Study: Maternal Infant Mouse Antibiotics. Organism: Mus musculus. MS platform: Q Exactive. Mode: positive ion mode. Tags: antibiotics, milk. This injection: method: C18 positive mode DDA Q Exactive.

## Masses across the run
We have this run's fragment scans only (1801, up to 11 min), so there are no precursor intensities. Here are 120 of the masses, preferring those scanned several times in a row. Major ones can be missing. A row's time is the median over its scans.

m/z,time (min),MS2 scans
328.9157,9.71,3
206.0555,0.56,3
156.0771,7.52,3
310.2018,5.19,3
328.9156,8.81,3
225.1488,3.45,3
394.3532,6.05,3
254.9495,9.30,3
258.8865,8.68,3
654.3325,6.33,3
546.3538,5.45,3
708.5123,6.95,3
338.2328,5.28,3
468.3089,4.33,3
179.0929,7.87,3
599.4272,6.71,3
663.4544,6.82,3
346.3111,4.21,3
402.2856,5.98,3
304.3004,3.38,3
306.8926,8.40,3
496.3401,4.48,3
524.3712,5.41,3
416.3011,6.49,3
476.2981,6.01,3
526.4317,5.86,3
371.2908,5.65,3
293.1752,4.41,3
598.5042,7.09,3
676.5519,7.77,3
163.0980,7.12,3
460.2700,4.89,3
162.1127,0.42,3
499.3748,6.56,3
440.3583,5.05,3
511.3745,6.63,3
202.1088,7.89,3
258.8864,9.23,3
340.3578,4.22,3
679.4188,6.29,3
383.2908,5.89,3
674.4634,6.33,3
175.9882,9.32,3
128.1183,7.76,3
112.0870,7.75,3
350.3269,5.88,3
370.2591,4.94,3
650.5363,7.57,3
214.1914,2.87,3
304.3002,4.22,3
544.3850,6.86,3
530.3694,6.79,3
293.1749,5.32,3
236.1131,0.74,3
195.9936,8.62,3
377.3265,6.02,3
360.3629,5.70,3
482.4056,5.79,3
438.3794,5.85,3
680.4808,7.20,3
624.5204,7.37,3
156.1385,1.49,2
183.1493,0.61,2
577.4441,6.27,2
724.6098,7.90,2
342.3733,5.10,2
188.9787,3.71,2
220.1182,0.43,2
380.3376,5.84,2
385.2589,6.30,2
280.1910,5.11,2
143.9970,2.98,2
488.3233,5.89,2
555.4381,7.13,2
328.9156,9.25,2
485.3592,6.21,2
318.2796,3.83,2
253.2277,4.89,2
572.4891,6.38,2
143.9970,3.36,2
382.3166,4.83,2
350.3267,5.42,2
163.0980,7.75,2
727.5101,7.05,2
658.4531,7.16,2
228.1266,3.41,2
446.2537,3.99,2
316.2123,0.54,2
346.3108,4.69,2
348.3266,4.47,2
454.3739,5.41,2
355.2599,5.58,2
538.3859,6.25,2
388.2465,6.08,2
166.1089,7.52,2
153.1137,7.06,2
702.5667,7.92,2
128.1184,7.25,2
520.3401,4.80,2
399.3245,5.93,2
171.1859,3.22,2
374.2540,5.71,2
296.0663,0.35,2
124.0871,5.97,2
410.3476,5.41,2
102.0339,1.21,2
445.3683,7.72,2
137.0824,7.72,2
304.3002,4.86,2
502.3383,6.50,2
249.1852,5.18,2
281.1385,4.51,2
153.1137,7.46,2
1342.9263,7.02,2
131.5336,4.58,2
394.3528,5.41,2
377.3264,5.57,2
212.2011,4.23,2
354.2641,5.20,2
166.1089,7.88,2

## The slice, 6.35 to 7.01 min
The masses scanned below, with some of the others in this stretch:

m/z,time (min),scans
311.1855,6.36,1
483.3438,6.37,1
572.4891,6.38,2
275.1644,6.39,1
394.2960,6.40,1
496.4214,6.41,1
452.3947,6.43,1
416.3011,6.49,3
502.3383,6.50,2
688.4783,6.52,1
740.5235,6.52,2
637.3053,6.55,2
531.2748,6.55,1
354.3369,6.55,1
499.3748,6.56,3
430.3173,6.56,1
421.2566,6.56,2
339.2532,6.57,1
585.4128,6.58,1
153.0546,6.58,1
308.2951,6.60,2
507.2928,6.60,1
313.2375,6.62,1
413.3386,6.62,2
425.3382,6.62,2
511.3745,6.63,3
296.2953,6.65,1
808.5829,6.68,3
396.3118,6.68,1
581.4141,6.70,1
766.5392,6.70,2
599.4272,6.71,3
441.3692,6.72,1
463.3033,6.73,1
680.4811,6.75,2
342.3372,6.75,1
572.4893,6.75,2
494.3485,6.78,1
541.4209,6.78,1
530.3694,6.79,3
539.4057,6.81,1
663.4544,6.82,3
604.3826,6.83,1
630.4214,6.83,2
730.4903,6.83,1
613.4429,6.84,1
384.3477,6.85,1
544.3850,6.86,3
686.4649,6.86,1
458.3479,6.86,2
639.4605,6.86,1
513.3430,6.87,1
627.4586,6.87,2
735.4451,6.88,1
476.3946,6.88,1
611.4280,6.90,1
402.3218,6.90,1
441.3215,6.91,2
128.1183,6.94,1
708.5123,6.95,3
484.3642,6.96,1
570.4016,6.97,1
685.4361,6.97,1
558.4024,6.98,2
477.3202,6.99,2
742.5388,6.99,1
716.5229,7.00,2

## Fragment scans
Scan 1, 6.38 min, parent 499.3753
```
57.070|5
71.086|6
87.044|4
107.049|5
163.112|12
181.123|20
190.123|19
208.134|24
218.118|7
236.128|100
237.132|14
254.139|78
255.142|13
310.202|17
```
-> Best ion formula, uncertain: C27H51N2O6+.
Assigned peaks: 310.202: C17H28NO4+; 254.139: C13H20NO4+; 236.128: C13H18NO3+; 218.118: C13H16NO2+; 208.134: C12H18NO2+; 190.123: C12H16NO+; 181.123: C11H17O2+; 163.112: C11H15O+; 107.049: C7H7O+; 87.044: C4H7O2+; 71.086: C5H11+; 57.070: C4H9+

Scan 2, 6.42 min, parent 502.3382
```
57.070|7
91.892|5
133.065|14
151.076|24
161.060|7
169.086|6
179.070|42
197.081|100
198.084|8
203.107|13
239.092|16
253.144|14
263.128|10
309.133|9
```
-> Best ion formula, uncertain: C26H48NO8+.
Assigned peaks: 263.128: C15H19O4+; 253.144: C14H21O4+; 239.092: C12H15O5+; 203.107: C13H15O2+; 197.081: C10H13O4+; 179.070: C10H11O3+; 169.086: C9H13O3+; 161.060: C10H9O2+; 151.076: C9H11O2+; 133.065: C9H9O+; 57.070: C4H9+

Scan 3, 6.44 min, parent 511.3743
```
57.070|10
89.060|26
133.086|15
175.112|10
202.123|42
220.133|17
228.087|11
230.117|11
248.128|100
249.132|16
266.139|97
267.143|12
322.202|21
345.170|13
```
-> Candidate ion formulas, none certain: C28H51N2O6+, score 0.55. Assuming C28H51N2O6+: assigned product ions: 322.202 C18H28NO4+, 266.139 C14H20NO4+, 248.128 C14H18NO3+, 230.117 C14H16NO2+, 228.087 C10H14NO5+, 220.133 C13H18NO2+, 202.123 C13H16NO+, 175.112 C12H15O+, 57.070 C4H9+. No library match.

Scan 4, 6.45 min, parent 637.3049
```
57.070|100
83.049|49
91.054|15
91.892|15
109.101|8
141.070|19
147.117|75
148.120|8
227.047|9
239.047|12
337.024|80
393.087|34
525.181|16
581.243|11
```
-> Best ion formula, uncertain: C33H51O8P2+.
Ranked candidates for C33H50O8P2 [M+H]+: CC(C)(C)c1ccc(OP2(=O)OCC3(CO2)COP(=O)(Oc2ccc(C(C)(C)C)cc2C(C)(C)C)OC3)c(C(C)(C)C)c1: 49%; other: 51%
Assigned peaks: 581.243: C29H43O8P2+; 525.181: C25H35O8P2+; 393.087: C15H23O8P2+; 337.024: C11H15O8P2+; 239.047: C11H12O4P+; 227.047: C10H12O4P+; 147.117: C11H15+; 141.070: C11H9+; 109.101: C8H13+; 91.054: C7H7+; 83.049: C5H7O+; 57.070: C4H9+

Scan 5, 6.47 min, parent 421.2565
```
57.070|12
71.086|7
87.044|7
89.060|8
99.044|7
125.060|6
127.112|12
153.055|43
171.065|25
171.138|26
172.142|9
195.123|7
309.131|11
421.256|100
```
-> Ion C22H38NaO6+, likely [M+Na]+ of C22H38O6; structure open. A better scan would help confirm this.
Assigned peaks: 421.256: C22H38NaO6+ precursor; 309.131: C14H22NaO6+; 195.123: C8H19O5+; 171.138: C10H19O2+; 171.065: C8H11O4+; 153.055: C8H9O3+; 127.112: C8H15O+; 125.060: C7H9O2+; 99.044: C5H7O2+; 87.044: C4H7O2+; 71.086: C5H11+; 57.070: C4H9+

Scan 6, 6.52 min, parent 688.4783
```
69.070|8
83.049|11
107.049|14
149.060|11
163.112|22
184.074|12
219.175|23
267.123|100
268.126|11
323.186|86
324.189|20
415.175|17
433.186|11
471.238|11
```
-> Best ion formula, uncertain: C40H66NO8+.
Assigned peaks: 433.186: C23H29O8+; 323.186: C18H27O5+; 267.123: C14H19O5+; 219.175: C15H23O+; 163.112: C11H15O+; 149.060: C9H9O2+; 107.049: C7H7O+; 83.049: C5H7O+; 69.070: C5H9+

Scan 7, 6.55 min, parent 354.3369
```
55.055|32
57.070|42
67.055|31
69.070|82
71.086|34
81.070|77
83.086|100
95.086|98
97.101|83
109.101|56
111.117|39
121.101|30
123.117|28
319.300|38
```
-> Ion formula C22H44NO2+; adduct and structure open.
Assigned peaks: 319.300: C22H39O+; 123.117: C9H15+; 121.101: C9H13+; 111.117: C8H15+; 109.101: C8H13+; 97.101: C7H13+; 95.086: C7H11+; 83.086: C6H11+; 81.070: C6H9+; 71.086: C5H11+; 69.070: C5H9+; 67.055: C5H7+; 57.070: C4H9+; 55.055: C4H7+

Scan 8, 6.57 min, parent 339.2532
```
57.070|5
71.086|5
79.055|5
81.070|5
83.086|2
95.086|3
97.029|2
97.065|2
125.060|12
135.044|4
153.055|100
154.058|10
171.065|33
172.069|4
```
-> Ion C20H35O4+, likely [M+H]+ of C20H34O4; structure open.
Assigned peaks: 171.065: C8H11O4+; 153.055: C8H9O3+; 135.044: C8H7O2+; 125.060: C7H9O2+; 81.070: C6H9+; 79.055: C6H7+; 71.086: C5H11+; 57.070: C4H9+

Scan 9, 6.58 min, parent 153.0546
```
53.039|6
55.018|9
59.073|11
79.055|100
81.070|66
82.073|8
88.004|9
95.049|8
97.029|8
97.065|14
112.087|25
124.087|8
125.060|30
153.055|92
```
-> Ion formula C8H9O3+; adduct and structure open.
Ranked candidates: Tetrahydrophthalic anhydride, O=C1OC(=O)C2CC=CCC12 as [M+H]+: 31%; cyclohex-4-ene-1,2-dicarboxylic acid, O=C(O)C1CC=CCC1C(=O)O as [M+H-H2O]+: 8%; other: 61%
Assigned peaks: 153.055: C8H9O3+ precursor; 125.060: C7H9O2+; 97.065: C6H9O+; 97.029: C5H5O2+; 95.049: C6H7O+; 81.070: C6H9+; 79.055: C6H7+; 55.018: C3H3O+; 53.039: C4H5+

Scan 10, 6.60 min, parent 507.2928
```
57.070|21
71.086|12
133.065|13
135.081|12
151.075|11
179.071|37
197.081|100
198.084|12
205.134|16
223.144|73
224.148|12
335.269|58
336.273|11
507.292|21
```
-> By mass alone: 135.081 C9H11O+, 71.086 C5H11+, 57.070 C4H9+. Formula: undetermined. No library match.

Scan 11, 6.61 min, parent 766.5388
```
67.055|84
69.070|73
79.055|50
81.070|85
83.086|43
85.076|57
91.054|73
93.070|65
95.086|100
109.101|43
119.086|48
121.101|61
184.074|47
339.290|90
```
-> Ion formula C43H77NO8P+; adduct and structure open. Class: Glycerophospholipids.
Assigned peaks: 339.290: C21H39O3+; 184.074: C5H15NO4P+; 121.101: C9H13+; 119.086: C9H11+; 109.101: C8H13+; 95.086: C7H11+; 93.070: C7H9+; 91.054: C7H7+; 83.086: C6H11+; 81.070: C6H9+; 79.055: C6H7+; 69.070: C5H9+; 67.055: C5H7+

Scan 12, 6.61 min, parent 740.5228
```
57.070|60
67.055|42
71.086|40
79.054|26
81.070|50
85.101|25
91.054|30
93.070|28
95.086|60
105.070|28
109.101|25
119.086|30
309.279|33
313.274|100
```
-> Ion formula C41H75NO8P+; adduct and structure open. Class: Glycerophospholipids.
Assigned peaks: 313.274: C19H37O3+; 309.279: C20H37O2+; 119.086: C9H11+; 109.101: C8H13+; 105.070: C8H9+; 95.086: C7H11+; 93.070: C7H9+; 91.054: C7H7+; 85.101: C6H13+; 81.070: C6H9+; 79.054: C6H7+; 71.086: C5H11+; 67.055: C5H7+; 57.070: C4H9+

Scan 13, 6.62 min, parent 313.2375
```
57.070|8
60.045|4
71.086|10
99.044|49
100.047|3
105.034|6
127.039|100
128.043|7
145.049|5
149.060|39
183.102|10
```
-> Ion C18H33O4+, likely [M+H]+ of C18H32O4; structure open. Class: Fatty Acyls.
Assigned peaks: 183.102: C10H15O3+; 149.060: C9H9O2+; 145.049: C6H9O4+; 127.039: C6H7O3+; 105.034: C7H5O+; 99.044: C5H7O2+; 71.086: C5H11+; 57.070: C4H9+

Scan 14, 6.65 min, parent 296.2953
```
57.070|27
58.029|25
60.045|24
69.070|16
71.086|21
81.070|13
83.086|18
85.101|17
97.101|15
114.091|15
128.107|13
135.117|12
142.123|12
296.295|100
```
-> Ion formula C19H38NO+; adduct and structure open. Class: Fatty Acyls.
Assigned peaks: 296.295: C19H38NO+ precursor; 142.123: C8H16NO+; 135.117: C10H15+; 128.107: C7H14NO+; 114.091: C6H12NO+; 97.101: C7H13+; 85.101: C6H13+; 83.086: C6H11+; 81.070: C6H9+; 71.086: C5H11+; 69.070: C5H9+; 60.045: C2H6NO+; 58.029: C2H4NO+; 57.070: C4H9+

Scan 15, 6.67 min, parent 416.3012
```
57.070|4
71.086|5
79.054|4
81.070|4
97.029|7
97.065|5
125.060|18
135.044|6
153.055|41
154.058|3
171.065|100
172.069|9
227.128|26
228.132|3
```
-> This mass peaks at the same time as that of scan 5, and the two masses fit one molecule, C22H38O6, as [M+Na]+ there and [M+NH4]+ here. That would make the ion C22H42NO6+.
Assigned peaks: 227.128: C12H19O4+; 171.065: C8H11O4+; 153.055: C8H9O3+; 135.044: C8H7O2+; 125.060: C7H9O2+; 97.065: C6H9O+; 97.029: C5H5O2+; 81.070: C6H9+; 71.086: C5H11+; 57.070: C4H9+

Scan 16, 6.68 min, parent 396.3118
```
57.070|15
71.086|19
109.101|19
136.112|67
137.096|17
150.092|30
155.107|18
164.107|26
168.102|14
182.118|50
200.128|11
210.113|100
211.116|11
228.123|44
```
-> Ion formula C23H42NO4+; adduct and structure open. Class: Fatty Acyls.
Assigned peaks: 228.123: C11H18NO4+; 210.113: C11H16NO3+; 200.128: C10H18NO3+; 182.118: C10H16NO2+; 168.102: C9H14NO2+; 164.107: C10H14NO+; 155.107: C9H15O2+; 150.092: C9H12NO+; 137.096: C9H13O+; 136.112: C9H14N+; 109.101: C8H13+; 71.086: C5H11+; 57.070: C4H9+

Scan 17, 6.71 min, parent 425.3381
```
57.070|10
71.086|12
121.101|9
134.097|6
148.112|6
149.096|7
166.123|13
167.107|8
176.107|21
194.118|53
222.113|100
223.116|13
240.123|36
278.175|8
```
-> Ion C24H45N2O4+, likely [M+NH4]+ of C24H41NO4; structure open.
Assigned peaks: 240.123: C12H18NO4+; 222.113: C12H16NO3+; 194.118: C11H16NO2+; 176.107: C11H14NO+; 167.107: C10H15O2+; 166.123: C10H16NO+; 149.096: C10H13O+; 148.112: C10H14N+; 134.097: C9H12N+; 121.101: C9H13+; 71.086: C5H11+; 57.070: C4H9+

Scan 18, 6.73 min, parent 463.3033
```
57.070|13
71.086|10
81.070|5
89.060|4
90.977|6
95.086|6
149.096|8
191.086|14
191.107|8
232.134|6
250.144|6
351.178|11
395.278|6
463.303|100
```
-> Ion formula C25H44NaO6+; adduct and structure open. This ion alone may not settle the call.
Assigned peaks: 463.303: C25H44NaO6+ precursor; 351.178: C17H28NaO6+; 191.107: C12H15O2+; 191.086: C15H11+; 149.096: C10H13O+; 95.086: C7H11+; 81.070: C6H9+; 71.086: C5H11+; 57.070: C4H9+

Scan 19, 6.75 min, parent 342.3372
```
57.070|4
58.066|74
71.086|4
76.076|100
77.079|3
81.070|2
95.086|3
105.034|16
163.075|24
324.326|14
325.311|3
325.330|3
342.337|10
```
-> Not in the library, but it fragments like Lauric isopropanolamide (CCCCCCCCCCCC(=O)NCC(C)O) offset by +84.0939 = +C6H12. Formula C21H43NO2, [M+H]+. Likely change: C6H12 more (longer chain). The scaffold is a hypothesis.
Assigned peaks: 342.337: C21H44NO2+ precursor; 325.311: C21H41O2+; 324.326: C21H42NO+; 95.086: C7H11+; 81.070: C6H9+; 76.076: C3H10NO+; 71.086: C5H11+; 58.066: C3H8N+; 57.070: C4H9+

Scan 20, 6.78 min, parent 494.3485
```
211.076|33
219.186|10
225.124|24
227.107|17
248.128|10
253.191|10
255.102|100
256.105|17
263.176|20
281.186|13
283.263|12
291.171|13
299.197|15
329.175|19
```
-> Ion C28H48NO6+, likely [M+NH4]+ of C28H44O6; structure open.
Assigned peaks: 283.263: C18H35O2+; 255.102: C16H15O3+; 248.128: C14H18NO3+; 227.107: C15H15O2+; 211.076: C14H11O2+

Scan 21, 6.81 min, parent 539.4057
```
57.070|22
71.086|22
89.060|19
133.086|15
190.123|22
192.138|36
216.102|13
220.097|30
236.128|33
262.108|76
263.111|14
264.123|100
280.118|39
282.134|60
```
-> Candidate ion formulas, none certain: C30H55N2O6+, score 0.87. The first would be C30H51NO6 as [M+NH4]+. Assuming C30H55N2O6+: peaks explained: 282.134 C14H20NO5+, 280.118 C14H18NO5+, 264.123 C14H18NO4+, 262.108 C14H16NO4+, 236.128 C13H18NO3+, 220.097 C12H14NO3+, 216.102 C13H14NO2+, 192.138 C12H18NO+, 190.123 C12H16NO+, 71.086 C5H11+, 57.070 C4H9+. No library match.

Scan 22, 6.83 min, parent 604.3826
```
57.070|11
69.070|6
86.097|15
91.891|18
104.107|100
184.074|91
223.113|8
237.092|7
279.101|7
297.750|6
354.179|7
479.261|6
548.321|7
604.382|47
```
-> By mass alone: 104.107 C5H14NO+, 86.097 C5H12N+, 69.070 C5H9+, 57.070 C4H9+. Possible markers: 104.107 (choline). Candidate ion formulas, none certain: C32H55NNaO8+, score 0.17. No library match.

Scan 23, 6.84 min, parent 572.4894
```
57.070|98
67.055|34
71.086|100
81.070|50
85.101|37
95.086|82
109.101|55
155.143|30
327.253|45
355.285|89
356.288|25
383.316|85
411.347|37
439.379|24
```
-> Level 3: TG 30:0 | C33H62O6 | [M+NH4]+.
Assigned peaks: 439.379: C27H51O4+; 411.347: C25H47O4+; 383.316: C23H43O4+; 355.285: C21H39O4+; 327.253: C19H35O4+; 155.143: C10H19O+; 109.101: C8H13+; 95.086: C7H11+; 85.101: C6H13+; 81.070: C6H9+; 71.086: C5H11+; 67.055: C5H7+; 57.070: C4H9+

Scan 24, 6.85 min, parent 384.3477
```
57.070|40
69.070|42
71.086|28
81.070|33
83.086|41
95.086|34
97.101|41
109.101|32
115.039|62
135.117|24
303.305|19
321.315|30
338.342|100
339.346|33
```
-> Ion C23H46NO3+, likely [M+H]+ of C23H45NO3; structure open.
Assigned peaks: 338.342: C22H44NO+; 321.315: C22H41O+; 303.305: C22H39+; 135.117: C10H15+; 115.039: C5H7O3+; 109.101: C8H13+; 97.101: C7H13+; 95.086: C7H11+; 83.086: C6H11+; 81.070: C6H9+; 71.086: C5H11+; 69.070: C5H9+; 57.070: C4H9+

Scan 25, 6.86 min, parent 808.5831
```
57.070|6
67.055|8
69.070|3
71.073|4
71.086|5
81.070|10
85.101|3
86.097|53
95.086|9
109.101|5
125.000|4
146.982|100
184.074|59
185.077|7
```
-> Best ion formula, uncertain: C44H84NNaO8P+. Class: Glycerophospholipids.
Assigned peaks: 146.982: C2H5NaO4P+; 109.101: C8H13+; 95.086: C7H11+; 86.097: C5H12N+; 81.070: C6H9+; 71.086: C5H11+; 67.055: C5H7+; 57.070: C4H9+

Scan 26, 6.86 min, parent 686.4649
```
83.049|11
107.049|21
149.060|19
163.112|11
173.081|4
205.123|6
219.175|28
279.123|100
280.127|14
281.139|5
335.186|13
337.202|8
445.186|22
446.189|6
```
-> Ion C40H64NO8+, likely [M+NH4]+ of C40H60O8; structure open. Class: Benzene and substituted derivatives.
Ranked candidates for C40H60O8 [M+NH4]+: CC(C)(C)c1cc(CCC(=O)OCC2(COC(=O)CCc3cc(C(C)(C)C)c(O)c(C(C)(C)C)c3)COCOC2)cc(C(C)(C)C)c1O (in silico): 19%; CC(COC=O)(COC(=O)CCc1cc(C(C)(C)C)c(O)c(C(C)(C)C)c1)COC(=O)CCc1cc(C(C)(C)C)c(O)c(C(C)(C)C)c1: 5%; other: 76%
Assigned peaks: 445.186: C24H29O8+; 337.202: C19H29O5+; 335.186: C19H27O5+; 281.139: C15H21O5+; 279.123: C15H19O5+; 219.175: C15H23O+; 205.123: C13H17O2+; 163.112: C11H15O+; 149.060: C9H9O2+; 107.049: C7H7O+; 83.049: C5H7O+

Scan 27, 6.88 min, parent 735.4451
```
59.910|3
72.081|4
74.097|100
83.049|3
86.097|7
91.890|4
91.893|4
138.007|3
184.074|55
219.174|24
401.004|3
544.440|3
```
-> By mass alone: 86.097 C5H12N+, 74.097 C4H12N+. Formula: undetermined. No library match.

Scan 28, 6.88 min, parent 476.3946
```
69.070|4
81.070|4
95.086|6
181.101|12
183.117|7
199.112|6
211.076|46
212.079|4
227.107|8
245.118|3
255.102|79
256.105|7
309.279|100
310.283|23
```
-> Ion formula C26H54NO6+; adduct and structure open.

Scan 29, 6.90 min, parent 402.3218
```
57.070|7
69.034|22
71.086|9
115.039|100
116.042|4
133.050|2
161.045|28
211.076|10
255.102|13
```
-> Ion formula C22H44NO5+; adduct and structure open.
Assigned peaks: 161.045: C6H9O5+; 115.039: C5H7O3+; 71.086: C5H11+; 69.034: C4H5O+; 57.070: C4H9+

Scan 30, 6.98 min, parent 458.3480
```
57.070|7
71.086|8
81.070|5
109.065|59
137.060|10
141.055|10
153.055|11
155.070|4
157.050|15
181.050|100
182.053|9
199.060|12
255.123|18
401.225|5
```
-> Ion formula C25H48NO6+; adduct and structure open.
Assigned peaks: 199.060: C9H11O5+; 181.050: C9H9O4+; 157.050: C7H9O4+; 155.070: C8H11O3+; 153.055: C8H9O3+; 141.055: C7H9O3+; 137.060: C8H9O2+; 109.065: C7H9O+; 81.070: C6H9+; 71.086: C5H11+; 57.070: C4H9+

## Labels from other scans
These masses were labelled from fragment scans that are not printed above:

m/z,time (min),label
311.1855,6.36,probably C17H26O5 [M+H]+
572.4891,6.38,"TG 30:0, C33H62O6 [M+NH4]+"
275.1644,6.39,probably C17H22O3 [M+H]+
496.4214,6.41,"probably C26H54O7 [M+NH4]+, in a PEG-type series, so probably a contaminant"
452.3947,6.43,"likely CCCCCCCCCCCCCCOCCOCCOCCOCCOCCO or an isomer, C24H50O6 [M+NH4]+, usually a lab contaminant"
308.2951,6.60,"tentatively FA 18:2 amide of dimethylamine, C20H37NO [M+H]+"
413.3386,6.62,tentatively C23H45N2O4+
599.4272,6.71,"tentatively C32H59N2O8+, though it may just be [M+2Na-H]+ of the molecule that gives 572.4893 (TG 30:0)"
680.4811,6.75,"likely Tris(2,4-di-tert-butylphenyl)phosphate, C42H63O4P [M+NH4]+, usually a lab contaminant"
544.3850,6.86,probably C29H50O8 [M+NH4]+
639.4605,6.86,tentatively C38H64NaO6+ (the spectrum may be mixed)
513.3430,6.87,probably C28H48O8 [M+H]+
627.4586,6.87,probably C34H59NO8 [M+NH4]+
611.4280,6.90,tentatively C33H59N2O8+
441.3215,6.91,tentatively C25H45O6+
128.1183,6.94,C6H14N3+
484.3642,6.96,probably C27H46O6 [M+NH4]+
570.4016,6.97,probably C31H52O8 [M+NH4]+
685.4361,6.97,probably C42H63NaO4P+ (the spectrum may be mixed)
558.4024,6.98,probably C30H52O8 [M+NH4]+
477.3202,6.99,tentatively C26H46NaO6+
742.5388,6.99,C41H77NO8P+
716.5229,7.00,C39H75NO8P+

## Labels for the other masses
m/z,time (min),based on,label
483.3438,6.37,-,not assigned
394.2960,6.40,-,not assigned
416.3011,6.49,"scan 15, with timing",probably [M+NH4]+ of the molecule that gives 421.2566 (C22H38O6)
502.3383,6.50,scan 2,tentatively C26H48NO8+
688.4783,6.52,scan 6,tentatively C40H66NO8+
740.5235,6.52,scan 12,C41H75NO8P+
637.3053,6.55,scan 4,tentatively C33H51O8P2+
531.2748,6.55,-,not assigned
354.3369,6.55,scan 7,C22H44NO2+
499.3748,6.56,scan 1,tentatively C27H51N2O6+
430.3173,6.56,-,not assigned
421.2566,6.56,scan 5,probably C22H38O6 [M+Na]+
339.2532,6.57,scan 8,probably C20H34O4 [M+H]+
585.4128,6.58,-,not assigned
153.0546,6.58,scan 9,C8H9O3+
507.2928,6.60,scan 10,not assigned
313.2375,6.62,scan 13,probably C18H32O4 [M+H]+
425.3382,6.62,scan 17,probably C24H41NO4 [M+NH4]+
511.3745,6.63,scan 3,not assigned
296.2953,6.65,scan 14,C19H38NO+
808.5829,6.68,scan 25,tentatively C44H84NNaO8P+
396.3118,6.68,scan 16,C23H42NO4+
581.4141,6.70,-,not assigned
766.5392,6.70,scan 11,C43H77NO8P+
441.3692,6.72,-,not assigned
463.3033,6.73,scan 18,probably C25H44NaO6+
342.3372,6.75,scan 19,probably C21H43NO2 [M+H]+
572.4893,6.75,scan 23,"TG 30:0, C33H62O6 [M+NH4]+"
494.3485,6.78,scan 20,probably C28H44O6 [M+NH4]+
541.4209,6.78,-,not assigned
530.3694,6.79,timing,probably [M+NH4]+ of the molecule that gives 513.3430 (C28H48O8)
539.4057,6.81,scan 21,not assigned
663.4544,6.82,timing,"probably [M+H]+ of the molecule that gives 680.4811 (likely Tris(2,4-di-tert-butylphenyl)phosphate), usually a lab contaminant"
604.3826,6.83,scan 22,not assigned
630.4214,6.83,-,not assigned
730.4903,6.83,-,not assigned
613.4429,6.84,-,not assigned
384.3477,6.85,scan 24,probably C23H45NO3 [M+H]+
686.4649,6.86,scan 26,probably C40H60O8 [M+NH4]+
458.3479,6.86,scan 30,C25H48NO6+
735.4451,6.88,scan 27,not assigned
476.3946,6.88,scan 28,probably C26H54NO6+
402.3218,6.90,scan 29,C22H44NO5+
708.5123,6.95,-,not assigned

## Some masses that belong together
- At 6.56 min, 2 masses probably come from one molecule, C22H38O6: 421.2566 [M+Na]+ and 416.3011 [M+NH4]+.
- At 6.75 min, 2 masses probably come from one molecule, likely Tris(2,4-di-tert-butylphenyl)phosphate (C42H63O4P), usually a lab contaminant: 680.4811 [M+NH4]+ and 663.4544 [M+H]+.
- At 6.87 min, 2 masses probably come from one molecule, C28H48O8: 513.3430 [M+H]+ and 530.3694 [M+NH4]+.